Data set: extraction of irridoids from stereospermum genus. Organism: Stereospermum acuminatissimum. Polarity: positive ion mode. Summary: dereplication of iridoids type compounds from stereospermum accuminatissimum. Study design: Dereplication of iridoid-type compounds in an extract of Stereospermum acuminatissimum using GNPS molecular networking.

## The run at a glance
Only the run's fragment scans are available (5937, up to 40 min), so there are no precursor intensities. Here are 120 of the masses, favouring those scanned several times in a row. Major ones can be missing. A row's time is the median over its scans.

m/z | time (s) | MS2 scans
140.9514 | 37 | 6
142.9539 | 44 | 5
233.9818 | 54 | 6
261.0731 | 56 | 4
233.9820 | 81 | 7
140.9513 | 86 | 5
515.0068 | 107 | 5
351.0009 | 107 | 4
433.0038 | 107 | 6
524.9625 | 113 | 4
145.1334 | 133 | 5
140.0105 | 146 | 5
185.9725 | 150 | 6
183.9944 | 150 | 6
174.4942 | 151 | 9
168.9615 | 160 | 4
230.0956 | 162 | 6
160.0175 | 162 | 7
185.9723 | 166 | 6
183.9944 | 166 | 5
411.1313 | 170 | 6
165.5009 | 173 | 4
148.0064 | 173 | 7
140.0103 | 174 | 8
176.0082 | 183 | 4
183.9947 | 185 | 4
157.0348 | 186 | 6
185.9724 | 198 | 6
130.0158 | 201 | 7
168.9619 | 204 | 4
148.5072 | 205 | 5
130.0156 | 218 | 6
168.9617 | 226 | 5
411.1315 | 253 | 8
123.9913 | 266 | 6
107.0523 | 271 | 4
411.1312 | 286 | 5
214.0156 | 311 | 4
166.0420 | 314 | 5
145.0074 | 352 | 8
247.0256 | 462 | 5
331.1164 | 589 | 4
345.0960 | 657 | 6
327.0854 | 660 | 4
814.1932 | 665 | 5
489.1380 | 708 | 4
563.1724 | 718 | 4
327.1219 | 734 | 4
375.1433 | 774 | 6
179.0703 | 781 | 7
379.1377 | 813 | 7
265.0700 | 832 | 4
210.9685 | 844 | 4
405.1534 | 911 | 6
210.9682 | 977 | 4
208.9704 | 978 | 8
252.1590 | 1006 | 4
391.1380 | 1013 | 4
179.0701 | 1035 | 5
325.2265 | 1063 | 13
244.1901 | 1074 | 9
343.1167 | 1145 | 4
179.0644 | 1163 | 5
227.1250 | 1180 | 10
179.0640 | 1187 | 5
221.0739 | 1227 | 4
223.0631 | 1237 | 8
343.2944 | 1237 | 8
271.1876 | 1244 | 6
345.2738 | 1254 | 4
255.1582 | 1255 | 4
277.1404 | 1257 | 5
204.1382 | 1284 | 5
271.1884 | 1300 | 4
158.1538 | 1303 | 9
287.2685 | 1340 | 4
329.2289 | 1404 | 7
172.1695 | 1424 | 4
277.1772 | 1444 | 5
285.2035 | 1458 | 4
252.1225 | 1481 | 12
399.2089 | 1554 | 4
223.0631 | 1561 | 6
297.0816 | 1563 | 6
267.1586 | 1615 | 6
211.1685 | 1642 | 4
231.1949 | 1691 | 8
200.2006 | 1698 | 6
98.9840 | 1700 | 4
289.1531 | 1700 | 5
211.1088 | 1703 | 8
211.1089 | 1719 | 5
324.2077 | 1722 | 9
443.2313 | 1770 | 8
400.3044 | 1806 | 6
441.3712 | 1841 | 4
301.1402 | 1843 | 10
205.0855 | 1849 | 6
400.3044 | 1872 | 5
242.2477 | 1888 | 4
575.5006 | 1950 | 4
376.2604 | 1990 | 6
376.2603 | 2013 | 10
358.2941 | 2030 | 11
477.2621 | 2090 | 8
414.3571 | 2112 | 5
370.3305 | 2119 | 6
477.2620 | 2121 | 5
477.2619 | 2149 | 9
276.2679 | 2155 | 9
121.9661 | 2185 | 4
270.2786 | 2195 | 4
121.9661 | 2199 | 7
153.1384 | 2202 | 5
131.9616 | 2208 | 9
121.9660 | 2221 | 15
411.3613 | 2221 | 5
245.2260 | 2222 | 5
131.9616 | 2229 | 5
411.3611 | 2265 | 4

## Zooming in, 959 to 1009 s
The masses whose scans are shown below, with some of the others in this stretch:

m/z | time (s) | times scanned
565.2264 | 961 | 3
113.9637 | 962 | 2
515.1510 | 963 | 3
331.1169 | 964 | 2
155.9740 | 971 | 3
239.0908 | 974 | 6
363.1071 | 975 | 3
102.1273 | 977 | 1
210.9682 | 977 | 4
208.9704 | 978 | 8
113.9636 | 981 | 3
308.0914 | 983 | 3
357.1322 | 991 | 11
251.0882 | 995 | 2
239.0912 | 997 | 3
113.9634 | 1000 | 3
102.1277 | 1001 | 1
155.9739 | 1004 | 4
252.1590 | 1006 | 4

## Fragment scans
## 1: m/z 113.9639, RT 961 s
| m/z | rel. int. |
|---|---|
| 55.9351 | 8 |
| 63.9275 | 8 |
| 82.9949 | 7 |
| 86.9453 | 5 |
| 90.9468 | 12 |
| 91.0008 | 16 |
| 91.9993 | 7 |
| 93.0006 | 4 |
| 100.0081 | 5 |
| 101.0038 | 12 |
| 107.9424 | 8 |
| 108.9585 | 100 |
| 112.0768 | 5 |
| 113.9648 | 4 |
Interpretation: Likely inorganic or metal-containing ion. Estimated probability 0.80.

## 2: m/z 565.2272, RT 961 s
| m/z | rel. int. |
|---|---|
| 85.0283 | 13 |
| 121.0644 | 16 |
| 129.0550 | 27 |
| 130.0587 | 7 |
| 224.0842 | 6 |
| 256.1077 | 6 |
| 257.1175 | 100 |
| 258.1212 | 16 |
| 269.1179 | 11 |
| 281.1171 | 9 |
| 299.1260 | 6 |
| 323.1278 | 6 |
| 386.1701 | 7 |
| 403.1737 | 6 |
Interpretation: [M+H]+ of C28H36O12; a weak lead is COc1ccc(C=Cc2cc(OC)cc(OC3OC(COC4OC(C)C(O)C(O)C4O)C(O)C(O)C3O)c2)cc1 or something close to it. Estimated probability 0.51. Likely class: Stilbenes.
Ranked candidates for C28H36O12 [M+H]+: COc1ccc(C=Cc2cc(OC)cc(OC3OC(COC4OC(C)C(O)C(O)C4O)C(O)C(O)C3O)c2)cc1 (0.17) | other (0.83)
Peak assignments: 403.1737 = C22H27O7+ | 323.1278 = C20H19O4+ | 281.1171 = C18H17O3+ | 269.1179 = C17H17O3+ | 257.1175 = C16H17O3+ | 129.0550 = C6H9O3+ | 121.0644 = C8H9O+ | 85.0283 = C4H5O2+

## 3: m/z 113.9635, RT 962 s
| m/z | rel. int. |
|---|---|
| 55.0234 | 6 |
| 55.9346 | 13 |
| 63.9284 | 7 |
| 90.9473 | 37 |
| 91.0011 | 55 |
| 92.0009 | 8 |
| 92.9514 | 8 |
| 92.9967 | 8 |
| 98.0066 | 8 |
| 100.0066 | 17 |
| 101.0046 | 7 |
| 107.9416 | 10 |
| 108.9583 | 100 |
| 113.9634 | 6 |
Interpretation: Likely inorganic or metal-containing ion. Estimated probability 0.80.

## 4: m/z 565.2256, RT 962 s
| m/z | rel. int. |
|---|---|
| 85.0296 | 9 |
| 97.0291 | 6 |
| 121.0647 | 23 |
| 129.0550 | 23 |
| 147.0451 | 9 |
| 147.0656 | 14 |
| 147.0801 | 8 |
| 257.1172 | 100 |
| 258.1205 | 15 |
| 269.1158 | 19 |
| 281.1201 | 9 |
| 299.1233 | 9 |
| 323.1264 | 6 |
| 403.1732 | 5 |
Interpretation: Ion formula C28H37O12+; adduct and structure open. Estimated probability 0.98.
Ranked candidates for C28H36O12 [M+H]+: COc1ccc(C=Cc2cc(OC)cc(OC3OC(COC4OC(C)C(O)C(O)C4O)C(O)C(O)C3O)c2)cc1 (0.19) | COc1cc(C=Cc2ccc(OC3OC(COC4OC(C)C(O)C(O)C4O)C(O)C(O)C3O)cc2)cc(OC)c1 (0.10) | other (0.71)
Peak assignments: 257.1172 = C16H17O3+ | 147.0801 = C10H11O+ | 147.0656 = C6H11O4+ | 147.0451 = C9H7O2+ | 129.0550 = C6H9O3+ | 121.0647 = C8H9O+ | 97.0291 = C5H5O2+

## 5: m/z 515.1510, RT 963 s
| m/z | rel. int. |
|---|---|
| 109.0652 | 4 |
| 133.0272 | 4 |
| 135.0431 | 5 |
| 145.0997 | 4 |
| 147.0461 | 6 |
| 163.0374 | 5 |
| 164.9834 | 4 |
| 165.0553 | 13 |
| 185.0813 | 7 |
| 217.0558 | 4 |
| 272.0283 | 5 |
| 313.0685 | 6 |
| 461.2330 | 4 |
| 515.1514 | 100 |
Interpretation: Small ions: 109.0652 C7H9O+.

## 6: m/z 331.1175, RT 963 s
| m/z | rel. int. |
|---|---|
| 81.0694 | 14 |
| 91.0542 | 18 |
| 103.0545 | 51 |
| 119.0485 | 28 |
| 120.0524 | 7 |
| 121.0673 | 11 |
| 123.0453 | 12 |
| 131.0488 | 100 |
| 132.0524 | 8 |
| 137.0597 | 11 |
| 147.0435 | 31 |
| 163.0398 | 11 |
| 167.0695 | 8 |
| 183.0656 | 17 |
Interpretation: Likely formula C18H18O6 ([M+H]+, ion C18H19O6+). This scan alone may not settle the call. Estimated probability 0.73.
Peak assignments: 183.0656 = C9H11O4+ | 167.0695 = C9H11O3+ | 163.0398 = C9H7O3+ | 147.0435 = C9H7O2+ | 137.0597 = C8H9O2+ | 131.0488 = C9H7O+ | 119.0485 = C8H7O+ | 103.0545 = C8H7+ | 91.0542 = C7H7+ | 81.0694 = C6H9+

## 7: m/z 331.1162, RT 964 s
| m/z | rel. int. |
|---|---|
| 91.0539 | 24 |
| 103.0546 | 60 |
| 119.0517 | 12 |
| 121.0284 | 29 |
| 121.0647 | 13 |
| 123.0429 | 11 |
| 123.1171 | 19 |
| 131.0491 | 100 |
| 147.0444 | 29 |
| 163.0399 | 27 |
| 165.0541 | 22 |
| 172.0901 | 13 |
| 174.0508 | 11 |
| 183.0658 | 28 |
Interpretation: Likely formula C18H18O6 ([M+H]+, ion C18H19O6+). Estimated probability 0.78.
Peak assignments: 183.0658 = C9H11O4+ | 165.0541 = C9H9O3+ | 163.0399 = C9H7O3+ | 147.0444 = C9H7O2+ | 131.0491 = C9H7O+ | 121.0647 = C8H9O+ | 121.0284 = C7H5O2+ | 103.0546 = C8H7+ | 91.0539 = C7H7+

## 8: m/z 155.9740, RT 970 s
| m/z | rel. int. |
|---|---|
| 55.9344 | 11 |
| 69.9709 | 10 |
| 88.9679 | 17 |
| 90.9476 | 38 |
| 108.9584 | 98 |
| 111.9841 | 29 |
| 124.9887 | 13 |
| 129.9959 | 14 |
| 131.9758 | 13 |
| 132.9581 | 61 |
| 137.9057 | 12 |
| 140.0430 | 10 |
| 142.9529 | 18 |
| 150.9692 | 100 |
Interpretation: Likely inorganic or metal-containing ion. Estimated probability 0.80.

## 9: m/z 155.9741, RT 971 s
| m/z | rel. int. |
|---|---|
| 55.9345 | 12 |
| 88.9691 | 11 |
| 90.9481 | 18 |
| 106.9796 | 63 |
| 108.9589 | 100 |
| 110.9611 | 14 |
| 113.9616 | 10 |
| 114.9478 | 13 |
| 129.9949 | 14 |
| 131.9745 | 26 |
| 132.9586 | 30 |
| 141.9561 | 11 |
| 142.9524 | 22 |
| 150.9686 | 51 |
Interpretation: Likely inorganic or metal-containing ion. Estimated probability 0.80.

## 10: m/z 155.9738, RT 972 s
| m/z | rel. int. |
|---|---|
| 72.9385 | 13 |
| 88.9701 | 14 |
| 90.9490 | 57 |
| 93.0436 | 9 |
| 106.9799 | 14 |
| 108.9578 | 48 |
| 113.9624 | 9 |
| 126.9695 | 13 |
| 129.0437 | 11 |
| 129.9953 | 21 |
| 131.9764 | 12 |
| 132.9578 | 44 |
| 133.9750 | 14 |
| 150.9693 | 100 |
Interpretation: Likely inorganic or metal-containing ion. Estimated probability 0.80.

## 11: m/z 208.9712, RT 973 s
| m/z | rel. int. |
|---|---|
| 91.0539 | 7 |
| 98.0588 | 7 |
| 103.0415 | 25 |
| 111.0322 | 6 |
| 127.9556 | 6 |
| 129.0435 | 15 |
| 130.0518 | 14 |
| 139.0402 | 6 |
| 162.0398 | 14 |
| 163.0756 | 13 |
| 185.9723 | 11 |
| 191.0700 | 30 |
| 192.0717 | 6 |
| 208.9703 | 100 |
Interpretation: No annotation.

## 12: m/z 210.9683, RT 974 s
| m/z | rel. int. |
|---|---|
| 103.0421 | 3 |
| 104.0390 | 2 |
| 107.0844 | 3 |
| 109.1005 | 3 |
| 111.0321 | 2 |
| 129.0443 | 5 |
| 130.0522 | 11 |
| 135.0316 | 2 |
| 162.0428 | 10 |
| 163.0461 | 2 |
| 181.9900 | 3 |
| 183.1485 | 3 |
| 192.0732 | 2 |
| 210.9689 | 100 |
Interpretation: Not annotated.

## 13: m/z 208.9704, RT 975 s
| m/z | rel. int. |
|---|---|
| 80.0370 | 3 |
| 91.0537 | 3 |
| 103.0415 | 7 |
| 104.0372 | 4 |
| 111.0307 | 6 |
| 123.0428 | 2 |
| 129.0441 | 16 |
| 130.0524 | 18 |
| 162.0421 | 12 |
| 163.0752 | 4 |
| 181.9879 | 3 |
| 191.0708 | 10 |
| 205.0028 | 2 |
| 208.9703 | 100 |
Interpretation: Tentative composition C8H6BrN2+. Estimated probability 0.57.
Peak assignments: 208.9703 = C8H6BrN2+ precursor | 130.0524 = C8H6N2+• | 129.0441 = C8H5N2+ (HBr lost) | 104.0372 = C6H4N2+• | 103.0415 = C7H5N+• | 80.0370 = C4H4N2+•

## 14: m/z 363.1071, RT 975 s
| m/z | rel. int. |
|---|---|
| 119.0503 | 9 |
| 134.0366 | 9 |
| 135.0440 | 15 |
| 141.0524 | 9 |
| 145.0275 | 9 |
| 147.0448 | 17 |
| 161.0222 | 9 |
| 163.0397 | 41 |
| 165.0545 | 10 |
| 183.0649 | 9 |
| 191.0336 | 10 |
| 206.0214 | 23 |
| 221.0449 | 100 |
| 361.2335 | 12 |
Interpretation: Unknown.

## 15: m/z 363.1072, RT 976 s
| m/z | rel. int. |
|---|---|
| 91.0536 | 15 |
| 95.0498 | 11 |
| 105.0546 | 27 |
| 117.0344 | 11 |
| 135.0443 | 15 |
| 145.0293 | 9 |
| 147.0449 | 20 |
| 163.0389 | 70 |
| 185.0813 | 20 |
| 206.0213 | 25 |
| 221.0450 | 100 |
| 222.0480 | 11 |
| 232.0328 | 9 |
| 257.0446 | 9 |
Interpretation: Small ions: 105.0546 C4H9O3+, 95.0498 C6H7O+.

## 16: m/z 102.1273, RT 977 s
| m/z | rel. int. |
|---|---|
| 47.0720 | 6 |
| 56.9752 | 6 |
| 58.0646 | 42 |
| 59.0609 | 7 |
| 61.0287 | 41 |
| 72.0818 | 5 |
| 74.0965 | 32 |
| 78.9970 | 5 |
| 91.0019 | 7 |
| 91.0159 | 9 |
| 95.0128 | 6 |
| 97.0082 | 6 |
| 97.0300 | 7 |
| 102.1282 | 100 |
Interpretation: Likely formula C6H15N ([M+H]+, ion C6H16N+).

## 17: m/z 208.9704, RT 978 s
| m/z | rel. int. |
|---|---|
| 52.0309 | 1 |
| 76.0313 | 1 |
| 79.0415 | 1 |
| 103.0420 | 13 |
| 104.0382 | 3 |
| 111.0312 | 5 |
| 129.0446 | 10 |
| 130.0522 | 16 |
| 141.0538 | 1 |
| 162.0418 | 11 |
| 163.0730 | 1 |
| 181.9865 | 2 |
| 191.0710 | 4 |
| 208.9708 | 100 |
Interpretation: Likely formula C8H5BrN2 ([M+H]+, ion C8H6BrN2+). Estimated probability 0.97.
Peak assignments: 208.9708 = C8H6BrN2+ precursor | 130.0522 = C8H6N2+• | 129.0446 = C8H5N2+ (HBr lost) | 103.0420 = C7H5N+•

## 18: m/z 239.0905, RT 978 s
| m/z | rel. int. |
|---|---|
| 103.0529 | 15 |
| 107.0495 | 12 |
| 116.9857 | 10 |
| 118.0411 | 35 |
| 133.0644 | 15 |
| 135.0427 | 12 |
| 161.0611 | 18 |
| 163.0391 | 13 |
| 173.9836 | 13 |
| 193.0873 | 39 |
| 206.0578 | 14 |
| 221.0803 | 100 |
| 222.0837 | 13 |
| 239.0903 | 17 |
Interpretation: Ion formula C12H15O5+; adduct and structure open. Estimated probability 1.00.
Peak assignments: 239.0903 = C12H15O5+ precursor | 221.0803 = C12H13O4+ (H2O lost) | 206.0578 = C11H10O4+• | 163.0391 = C9H7O3+ (C3H8O2 lost) | 133.0644 = C9H9O+ | 118.0411 = C8H6O+• | 107.0495 = C7H7O+

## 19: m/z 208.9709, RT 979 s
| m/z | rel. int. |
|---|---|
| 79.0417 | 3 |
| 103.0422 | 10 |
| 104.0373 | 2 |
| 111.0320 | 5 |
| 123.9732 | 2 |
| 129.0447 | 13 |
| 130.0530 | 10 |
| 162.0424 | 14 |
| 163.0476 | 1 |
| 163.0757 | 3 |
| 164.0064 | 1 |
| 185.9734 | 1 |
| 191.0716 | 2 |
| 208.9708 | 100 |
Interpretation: Likely formula C8H5BrN2 ([M+H]+, ion C8H6BrN2+). Estimated probability 0.96.
Peak assignments: 208.9708 = C8H6BrN2+ precursor | 130.0530 = C8H6N2+• | 129.0447 = C8H5N2+ (HBr lost) | 104.0373 = C6H4N2+• | 103.0422 = C7H5N+• | 79.0417 = C5H5N+•

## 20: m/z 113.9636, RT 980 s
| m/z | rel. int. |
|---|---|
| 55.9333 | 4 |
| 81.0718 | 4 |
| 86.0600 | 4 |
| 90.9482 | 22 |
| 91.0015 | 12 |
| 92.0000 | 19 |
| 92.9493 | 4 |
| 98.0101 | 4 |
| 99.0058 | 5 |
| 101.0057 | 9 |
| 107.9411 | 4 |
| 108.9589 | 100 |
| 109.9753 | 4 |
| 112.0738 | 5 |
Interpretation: Likely inorganic or metal-containing ion. Estimated probability 0.80.

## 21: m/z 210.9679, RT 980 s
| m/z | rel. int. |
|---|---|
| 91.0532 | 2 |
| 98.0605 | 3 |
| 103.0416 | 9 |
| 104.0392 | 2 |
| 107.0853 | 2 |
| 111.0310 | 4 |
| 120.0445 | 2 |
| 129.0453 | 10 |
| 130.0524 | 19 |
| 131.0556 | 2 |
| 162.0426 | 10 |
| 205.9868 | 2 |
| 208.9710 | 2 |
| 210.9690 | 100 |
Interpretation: No annotation.

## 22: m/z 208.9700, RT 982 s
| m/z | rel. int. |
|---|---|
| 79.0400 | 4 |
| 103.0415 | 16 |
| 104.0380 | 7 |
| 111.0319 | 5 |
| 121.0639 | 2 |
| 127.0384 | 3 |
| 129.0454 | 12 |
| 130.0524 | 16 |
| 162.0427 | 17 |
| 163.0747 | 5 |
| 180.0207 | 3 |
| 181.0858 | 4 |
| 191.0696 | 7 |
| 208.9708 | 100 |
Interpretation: Likely formula C8H5BrN2 ([M+H]+, ion C8H6BrN2+).

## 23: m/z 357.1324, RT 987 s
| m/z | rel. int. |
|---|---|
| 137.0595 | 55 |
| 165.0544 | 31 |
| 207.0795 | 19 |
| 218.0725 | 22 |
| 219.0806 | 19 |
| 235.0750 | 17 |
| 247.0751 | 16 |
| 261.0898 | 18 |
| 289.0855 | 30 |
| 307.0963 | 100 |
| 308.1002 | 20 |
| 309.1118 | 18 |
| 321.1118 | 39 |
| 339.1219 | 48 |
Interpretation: Ion formula C20H21O6+; adduct and structure open. Estimated probability 1.00.
Peak assignments: 339.1219 = C20H19O5+ (H2O lost) | 321.1118 = C20H17O4+ (2 H2O lost) | 309.1118 = C19H17O4+ (CH4O2 lost) | 307.0963 = C19H15O4+ | 289.0855 = C19H13O3+ | 247.0751 = C17H11O2+ | 235.0750 = C16H11O2+ | 219.0806 = C16H11O+ | 218.0725 = C16H10O+• | 207.0795 = C15H11O+ | 165.0544 = C9H9O3+ | 137.0595 = C8H9O2+

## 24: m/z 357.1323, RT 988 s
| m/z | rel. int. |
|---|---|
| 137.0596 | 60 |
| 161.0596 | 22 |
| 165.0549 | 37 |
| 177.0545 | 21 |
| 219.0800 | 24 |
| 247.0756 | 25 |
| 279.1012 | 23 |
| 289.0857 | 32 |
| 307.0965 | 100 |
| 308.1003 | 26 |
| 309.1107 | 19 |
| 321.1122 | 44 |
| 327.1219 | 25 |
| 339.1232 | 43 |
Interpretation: Ion formula C20H21O6+; adduct and structure open. Estimated probability 1.00.
Peak assignments: 339.1232 = C20H19O5+ (H2O lost) | 327.1219 = C19H19O5+ (CH2O lost) | 321.1122 = C20H17O4+ (2 H2O lost) | 307.0965 = C19H15O4+ | 289.0857 = C19H13O3+ | 279.1012 = C18H15O3+ (C2H6O3 lost) | 247.0756 = C17H11O2+ | 219.0800 = C16H11O+ | 177.0545 = C10H9O3+ | 165.0549 = C9H9O3+ | 161.0596 = C10H9O2+ | 137.0596 = C8H9O2+

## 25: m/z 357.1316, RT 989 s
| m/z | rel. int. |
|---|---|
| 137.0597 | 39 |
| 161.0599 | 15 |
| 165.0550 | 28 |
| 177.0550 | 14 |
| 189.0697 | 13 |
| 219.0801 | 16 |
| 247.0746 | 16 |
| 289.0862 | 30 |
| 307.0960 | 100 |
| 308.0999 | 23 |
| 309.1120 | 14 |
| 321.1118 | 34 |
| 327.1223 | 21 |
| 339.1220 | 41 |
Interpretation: [M+H]+ of C20H20O6; a weak lead is Balanophonin, COc1cc(C2Oc3c(OC)cc(C=CC=O)cc3C2CO)ccc1O or something close to it. Estimated probability 0.51.
Ranked candidates for C20H20O6 [M+H]+: Balanophonin, COc1cc(C2Oc3c(OC)cc(C=CC=O)cc3C2CO)ccc1O (0.28) | COc1cc2c(cc1O)-c1c(OC)cc(C=CC=O)cc1C(CO)C2O (0.04) | other (0.68)
Peak assignments: 339.1220 = C20H19O5+ (H2O lost) | 327.1223 = C19H19O5+ (CH2O lost) | 321.1118 = C20H17O4+ (2 H2O lost) | 309.1120 = C19H17O4+ (CH4O2 lost) | 307.0960 = C19H15O4+ | 289.0862 = C19H13O3+ | 247.0746 = C17H11O2+ | 219.0801 = C16H11O+ | 189.0697 = C15H9+ | 177.0550 = C10H9O3+ | 165.0550 = C9H9O3+ | 161.0599 = C10H9O2+ | 137.0597 = C8H9O2+

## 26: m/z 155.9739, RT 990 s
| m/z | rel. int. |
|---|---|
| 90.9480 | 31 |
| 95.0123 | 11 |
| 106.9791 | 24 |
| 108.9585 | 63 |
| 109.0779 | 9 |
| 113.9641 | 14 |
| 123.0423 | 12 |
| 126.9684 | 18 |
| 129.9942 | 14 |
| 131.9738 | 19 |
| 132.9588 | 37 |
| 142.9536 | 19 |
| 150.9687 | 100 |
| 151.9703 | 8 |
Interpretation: Likely inorganic or metal-containing ion. Estimated probability 0.80.

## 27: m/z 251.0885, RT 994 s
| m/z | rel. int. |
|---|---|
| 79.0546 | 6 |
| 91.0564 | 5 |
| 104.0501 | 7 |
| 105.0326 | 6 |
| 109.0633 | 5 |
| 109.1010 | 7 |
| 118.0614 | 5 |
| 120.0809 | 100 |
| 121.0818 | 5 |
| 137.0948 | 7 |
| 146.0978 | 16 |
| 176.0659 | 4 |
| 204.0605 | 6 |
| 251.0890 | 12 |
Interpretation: Small ions: 120.0809 C8H10N+, 109.1010 C8H13+, 79.0546 C6H7+. Commonly read as 120.0809 (phenylalanine immonium), though other structures fit.

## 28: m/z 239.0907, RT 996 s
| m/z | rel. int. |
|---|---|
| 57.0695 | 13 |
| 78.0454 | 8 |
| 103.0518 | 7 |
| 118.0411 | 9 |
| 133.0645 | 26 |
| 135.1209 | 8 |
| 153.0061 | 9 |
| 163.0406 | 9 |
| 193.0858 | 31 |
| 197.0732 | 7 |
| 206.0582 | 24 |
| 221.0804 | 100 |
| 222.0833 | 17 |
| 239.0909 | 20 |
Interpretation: Ion formula C12H15O5+; adduct and structure open. Estimated probability 1.00.
Peak assignments: 239.0909 = C12H15O5+ precursor | 221.0804 = C12H13O4+ (H2O lost) | 206.0582 = C11H10O4+• | 193.0858 = C11H13O3+ (CH2O2 lost) | 133.0645 = C9H9O+ | 57.0695 = C4H9+

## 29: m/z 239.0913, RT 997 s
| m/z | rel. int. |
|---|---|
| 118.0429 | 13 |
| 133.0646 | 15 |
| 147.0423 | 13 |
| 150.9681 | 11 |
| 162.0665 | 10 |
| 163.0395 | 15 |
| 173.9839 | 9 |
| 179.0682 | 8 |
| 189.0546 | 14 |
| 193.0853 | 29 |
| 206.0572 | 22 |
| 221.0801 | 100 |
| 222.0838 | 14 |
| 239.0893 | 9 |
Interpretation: Ion formula C12H15O5+; adduct and structure open. Estimated probability 0.99.
Peak assignments: 239.0893 = C12H15O5+ precursor | 221.0801 = C12H13O4+ (H2O lost) | 206.0572 = C11H10O4+• | 193.0853 = C11H13O3+ (CH2O2 lost) | 189.0546 = C11H9O3+ | 163.0395 = C9H7O3+ (C3H8O2 lost) | 133.0646 = C9H9O+

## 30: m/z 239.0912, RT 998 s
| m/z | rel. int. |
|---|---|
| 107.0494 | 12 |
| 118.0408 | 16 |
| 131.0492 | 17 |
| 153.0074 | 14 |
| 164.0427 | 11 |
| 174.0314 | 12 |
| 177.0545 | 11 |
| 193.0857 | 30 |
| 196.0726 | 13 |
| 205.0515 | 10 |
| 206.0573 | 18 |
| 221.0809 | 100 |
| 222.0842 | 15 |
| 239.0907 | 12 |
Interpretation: Likely formula C12H14O5 ([M+H]+, ion C12H15O5+). Estimated probability 0.98.
Peak assignments: 239.0907 = C12H15O5+ precursor | 221.0809 = C12H13O4+ (H2O lost) | 206.0573 = C11H10O4+• | 196.0726 = C10H12O4+• | 193.0857 = C11H13O3+ (CH2O2 lost) | 177.0545 = C10H9O3+ (C2H6O2 lost) | 174.0314 = C10H6O3+• | 131.0492 = C9H7O+ | 118.0408 = C8H6O+• | 107.0494 = C7H7O+

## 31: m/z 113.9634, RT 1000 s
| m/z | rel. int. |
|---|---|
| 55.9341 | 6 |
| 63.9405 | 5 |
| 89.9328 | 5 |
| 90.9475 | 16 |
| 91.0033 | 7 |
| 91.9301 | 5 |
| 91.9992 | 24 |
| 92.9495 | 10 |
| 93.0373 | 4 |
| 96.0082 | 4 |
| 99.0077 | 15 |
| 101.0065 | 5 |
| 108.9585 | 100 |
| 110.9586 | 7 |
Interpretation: Likely inorganic or metal-containing ion. Estimated probability 0.80.

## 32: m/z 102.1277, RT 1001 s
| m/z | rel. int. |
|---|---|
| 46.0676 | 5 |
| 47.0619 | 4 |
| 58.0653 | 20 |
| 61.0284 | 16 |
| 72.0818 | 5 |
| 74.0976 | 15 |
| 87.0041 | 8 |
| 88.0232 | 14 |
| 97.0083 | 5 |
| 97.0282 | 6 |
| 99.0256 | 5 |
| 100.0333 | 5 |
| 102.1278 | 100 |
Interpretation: Tentative composition C6H16N+. This spectrum alone may not be enough to confirm it.

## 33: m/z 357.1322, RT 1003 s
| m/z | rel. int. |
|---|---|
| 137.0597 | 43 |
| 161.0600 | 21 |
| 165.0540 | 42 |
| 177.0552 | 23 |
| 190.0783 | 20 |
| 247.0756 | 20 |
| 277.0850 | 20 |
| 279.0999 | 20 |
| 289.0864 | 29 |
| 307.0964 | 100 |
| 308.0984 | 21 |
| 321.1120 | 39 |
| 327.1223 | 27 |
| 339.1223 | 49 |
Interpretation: Ion formula C20H21O6+; adduct and structure open. Estimated probability 1.00.
Peak assignments: 339.1223 = C20H19O5+ (H2O lost) | 327.1223 = C19H19O5+ (CH2O lost) | 321.1120 = C20H17O4+ (2 H2O lost) | 307.0964 = C19H15O4+ | 289.0864 = C19H13O3+ | 277.0850 = C18H13O3+ | 247.0756 = C17H11O2+ | 190.0783 = C15H10+• | 177.0552 = C10H9O3+ | 165.0540 = C9H9O3+ | 161.0600 = C10H9O2+ | 137.0597 = C8H9O2+

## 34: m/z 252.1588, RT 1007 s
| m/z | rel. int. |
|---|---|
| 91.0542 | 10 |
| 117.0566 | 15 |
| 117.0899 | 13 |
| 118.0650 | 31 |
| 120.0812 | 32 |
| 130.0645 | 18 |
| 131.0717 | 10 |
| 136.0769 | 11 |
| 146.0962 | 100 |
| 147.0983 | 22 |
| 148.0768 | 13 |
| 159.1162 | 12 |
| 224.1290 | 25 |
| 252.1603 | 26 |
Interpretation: Likely formula C14H21NO3 ([M+H]+, ion C14H22NO3+). Estimated probability 0.73.
Peak assignments: 252.1603 = C14H22NO3+ precursor | 224.1290 = C12H18NO3+ (C2H4 lost) | 159.1162 = C12H15+ (C2H7NO3 lost) | 146.0962 = C10H12N+ | 130.0645 = C9H8N+ | 120.0812 = C8H10N+ | 118.0650 = C8H8N+ | 117.0566 = C8H7N+• | 91.0542 = C7H7+

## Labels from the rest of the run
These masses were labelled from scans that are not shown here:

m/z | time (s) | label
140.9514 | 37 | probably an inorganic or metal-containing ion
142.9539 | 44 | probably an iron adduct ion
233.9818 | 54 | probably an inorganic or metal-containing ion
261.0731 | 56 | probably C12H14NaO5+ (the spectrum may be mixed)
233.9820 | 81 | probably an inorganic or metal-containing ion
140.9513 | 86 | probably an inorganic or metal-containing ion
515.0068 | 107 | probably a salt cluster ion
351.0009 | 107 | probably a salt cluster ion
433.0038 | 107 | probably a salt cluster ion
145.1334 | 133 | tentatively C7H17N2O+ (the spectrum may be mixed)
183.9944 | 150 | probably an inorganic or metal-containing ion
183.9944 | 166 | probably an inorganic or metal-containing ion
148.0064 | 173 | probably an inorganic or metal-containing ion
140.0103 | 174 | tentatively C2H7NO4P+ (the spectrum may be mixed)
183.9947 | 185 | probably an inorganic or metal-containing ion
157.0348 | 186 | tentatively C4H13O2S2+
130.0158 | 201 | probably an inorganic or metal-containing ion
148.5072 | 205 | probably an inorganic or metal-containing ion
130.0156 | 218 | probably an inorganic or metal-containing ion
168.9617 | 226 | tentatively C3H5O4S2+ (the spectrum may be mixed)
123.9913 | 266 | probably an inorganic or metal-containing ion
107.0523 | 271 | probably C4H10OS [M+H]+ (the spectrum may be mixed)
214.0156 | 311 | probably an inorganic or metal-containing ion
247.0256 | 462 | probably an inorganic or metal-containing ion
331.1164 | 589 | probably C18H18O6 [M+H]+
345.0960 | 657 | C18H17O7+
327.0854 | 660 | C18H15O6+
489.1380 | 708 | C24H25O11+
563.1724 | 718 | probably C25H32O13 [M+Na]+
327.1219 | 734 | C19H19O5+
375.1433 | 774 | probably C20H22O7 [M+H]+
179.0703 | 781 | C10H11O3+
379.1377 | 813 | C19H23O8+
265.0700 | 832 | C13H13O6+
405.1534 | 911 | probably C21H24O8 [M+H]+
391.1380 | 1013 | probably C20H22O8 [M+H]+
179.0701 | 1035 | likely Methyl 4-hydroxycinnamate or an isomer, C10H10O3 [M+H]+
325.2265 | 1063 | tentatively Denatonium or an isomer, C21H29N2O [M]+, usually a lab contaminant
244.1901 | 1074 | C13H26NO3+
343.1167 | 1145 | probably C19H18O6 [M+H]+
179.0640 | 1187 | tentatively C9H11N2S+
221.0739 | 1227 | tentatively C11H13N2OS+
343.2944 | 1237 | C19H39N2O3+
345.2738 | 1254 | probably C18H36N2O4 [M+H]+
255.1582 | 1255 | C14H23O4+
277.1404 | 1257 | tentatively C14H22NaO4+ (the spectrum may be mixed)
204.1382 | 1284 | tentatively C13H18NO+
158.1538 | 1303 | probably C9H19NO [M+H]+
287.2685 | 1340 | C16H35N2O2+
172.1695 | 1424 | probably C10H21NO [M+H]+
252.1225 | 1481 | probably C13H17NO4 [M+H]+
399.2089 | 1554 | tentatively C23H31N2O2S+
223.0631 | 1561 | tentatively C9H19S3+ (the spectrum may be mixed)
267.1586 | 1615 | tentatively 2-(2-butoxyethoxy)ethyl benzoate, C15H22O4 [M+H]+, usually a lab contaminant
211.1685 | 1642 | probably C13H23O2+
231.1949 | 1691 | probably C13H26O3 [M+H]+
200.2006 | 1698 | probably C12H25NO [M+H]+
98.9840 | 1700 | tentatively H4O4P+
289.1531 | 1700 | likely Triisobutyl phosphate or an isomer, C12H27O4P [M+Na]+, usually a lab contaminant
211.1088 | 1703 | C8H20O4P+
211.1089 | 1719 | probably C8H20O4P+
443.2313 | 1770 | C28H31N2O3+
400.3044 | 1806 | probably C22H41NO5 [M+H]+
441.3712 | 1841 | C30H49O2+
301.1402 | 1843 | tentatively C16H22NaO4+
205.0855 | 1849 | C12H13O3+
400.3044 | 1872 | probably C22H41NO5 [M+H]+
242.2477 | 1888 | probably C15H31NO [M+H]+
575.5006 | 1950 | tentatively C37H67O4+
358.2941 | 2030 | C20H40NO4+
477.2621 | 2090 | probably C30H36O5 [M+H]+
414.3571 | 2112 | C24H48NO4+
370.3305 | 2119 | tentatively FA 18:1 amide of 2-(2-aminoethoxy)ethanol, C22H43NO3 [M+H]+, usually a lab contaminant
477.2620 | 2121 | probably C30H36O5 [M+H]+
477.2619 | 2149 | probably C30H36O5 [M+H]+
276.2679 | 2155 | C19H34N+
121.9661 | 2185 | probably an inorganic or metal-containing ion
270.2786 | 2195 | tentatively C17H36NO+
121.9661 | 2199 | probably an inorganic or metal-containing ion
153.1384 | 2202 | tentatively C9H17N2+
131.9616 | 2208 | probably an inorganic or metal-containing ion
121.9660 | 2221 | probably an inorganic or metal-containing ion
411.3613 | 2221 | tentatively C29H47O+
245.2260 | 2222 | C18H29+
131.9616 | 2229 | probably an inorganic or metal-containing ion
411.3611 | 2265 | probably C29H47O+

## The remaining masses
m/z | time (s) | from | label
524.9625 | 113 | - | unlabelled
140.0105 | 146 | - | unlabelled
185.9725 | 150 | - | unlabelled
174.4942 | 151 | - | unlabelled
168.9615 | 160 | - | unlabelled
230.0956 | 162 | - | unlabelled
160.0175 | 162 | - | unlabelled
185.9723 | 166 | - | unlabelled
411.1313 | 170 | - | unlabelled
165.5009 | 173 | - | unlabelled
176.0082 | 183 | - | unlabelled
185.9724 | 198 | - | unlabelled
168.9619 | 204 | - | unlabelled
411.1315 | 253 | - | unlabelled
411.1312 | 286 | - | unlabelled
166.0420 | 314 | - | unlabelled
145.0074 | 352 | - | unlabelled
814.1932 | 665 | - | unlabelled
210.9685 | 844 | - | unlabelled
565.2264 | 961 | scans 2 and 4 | tentatively COc1ccc(C=Cc2cc(OC)cc(OC3OC(COC4OC(C)C(O)C(O)C4O)C(O)C(O)C3O)c2)cc1 or an isomer, C28H36O12 [M+H]+
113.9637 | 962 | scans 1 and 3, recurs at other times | probably an inorganic or metal-containing ion (perhaps background, or a peak's tail)
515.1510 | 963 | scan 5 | unlabelled
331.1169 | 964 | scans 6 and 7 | probably C18H18O6 [M+H]+
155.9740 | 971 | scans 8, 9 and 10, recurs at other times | probably an inorganic or metal-containing ion (perhaps background, or a peak's tail)
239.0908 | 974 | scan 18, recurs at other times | C12H15O5+ (perhaps background, or a peak's tail)
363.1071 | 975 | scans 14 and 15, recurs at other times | unlabelled (perhaps background, or a peak's tail)
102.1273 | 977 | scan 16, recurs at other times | probably C6H15N [M+H]+ (perhaps background, or a peak's tail)
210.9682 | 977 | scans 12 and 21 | unlabelled
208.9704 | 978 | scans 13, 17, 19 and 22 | probably C8H5BrN2 [M+H]+
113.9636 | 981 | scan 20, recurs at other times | probably an inorganic or metal-containing ion (perhaps background, or a peak's tail)
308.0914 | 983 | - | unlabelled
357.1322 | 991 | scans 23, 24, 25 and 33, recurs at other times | tentatively Balanophonin or an isomer, C20H20O6 [M+H]+ (perhaps background, or a peak's tail)
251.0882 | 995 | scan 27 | unlabelled
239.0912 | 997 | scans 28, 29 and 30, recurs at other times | probably C12H14O5 [M+H]+ (perhaps background, or a peak's tail)
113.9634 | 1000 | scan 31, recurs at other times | probably an inorganic or metal-containing ion (perhaps background, or a peak's tail)
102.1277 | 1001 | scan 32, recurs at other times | tentatively C6H16N+ (perhaps background, or a peak's tail)
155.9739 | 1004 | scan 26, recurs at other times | probably an inorganic or metal-containing ion (perhaps background, or a peak's tail)
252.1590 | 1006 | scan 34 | probably C14H21NO3 [M+H]+
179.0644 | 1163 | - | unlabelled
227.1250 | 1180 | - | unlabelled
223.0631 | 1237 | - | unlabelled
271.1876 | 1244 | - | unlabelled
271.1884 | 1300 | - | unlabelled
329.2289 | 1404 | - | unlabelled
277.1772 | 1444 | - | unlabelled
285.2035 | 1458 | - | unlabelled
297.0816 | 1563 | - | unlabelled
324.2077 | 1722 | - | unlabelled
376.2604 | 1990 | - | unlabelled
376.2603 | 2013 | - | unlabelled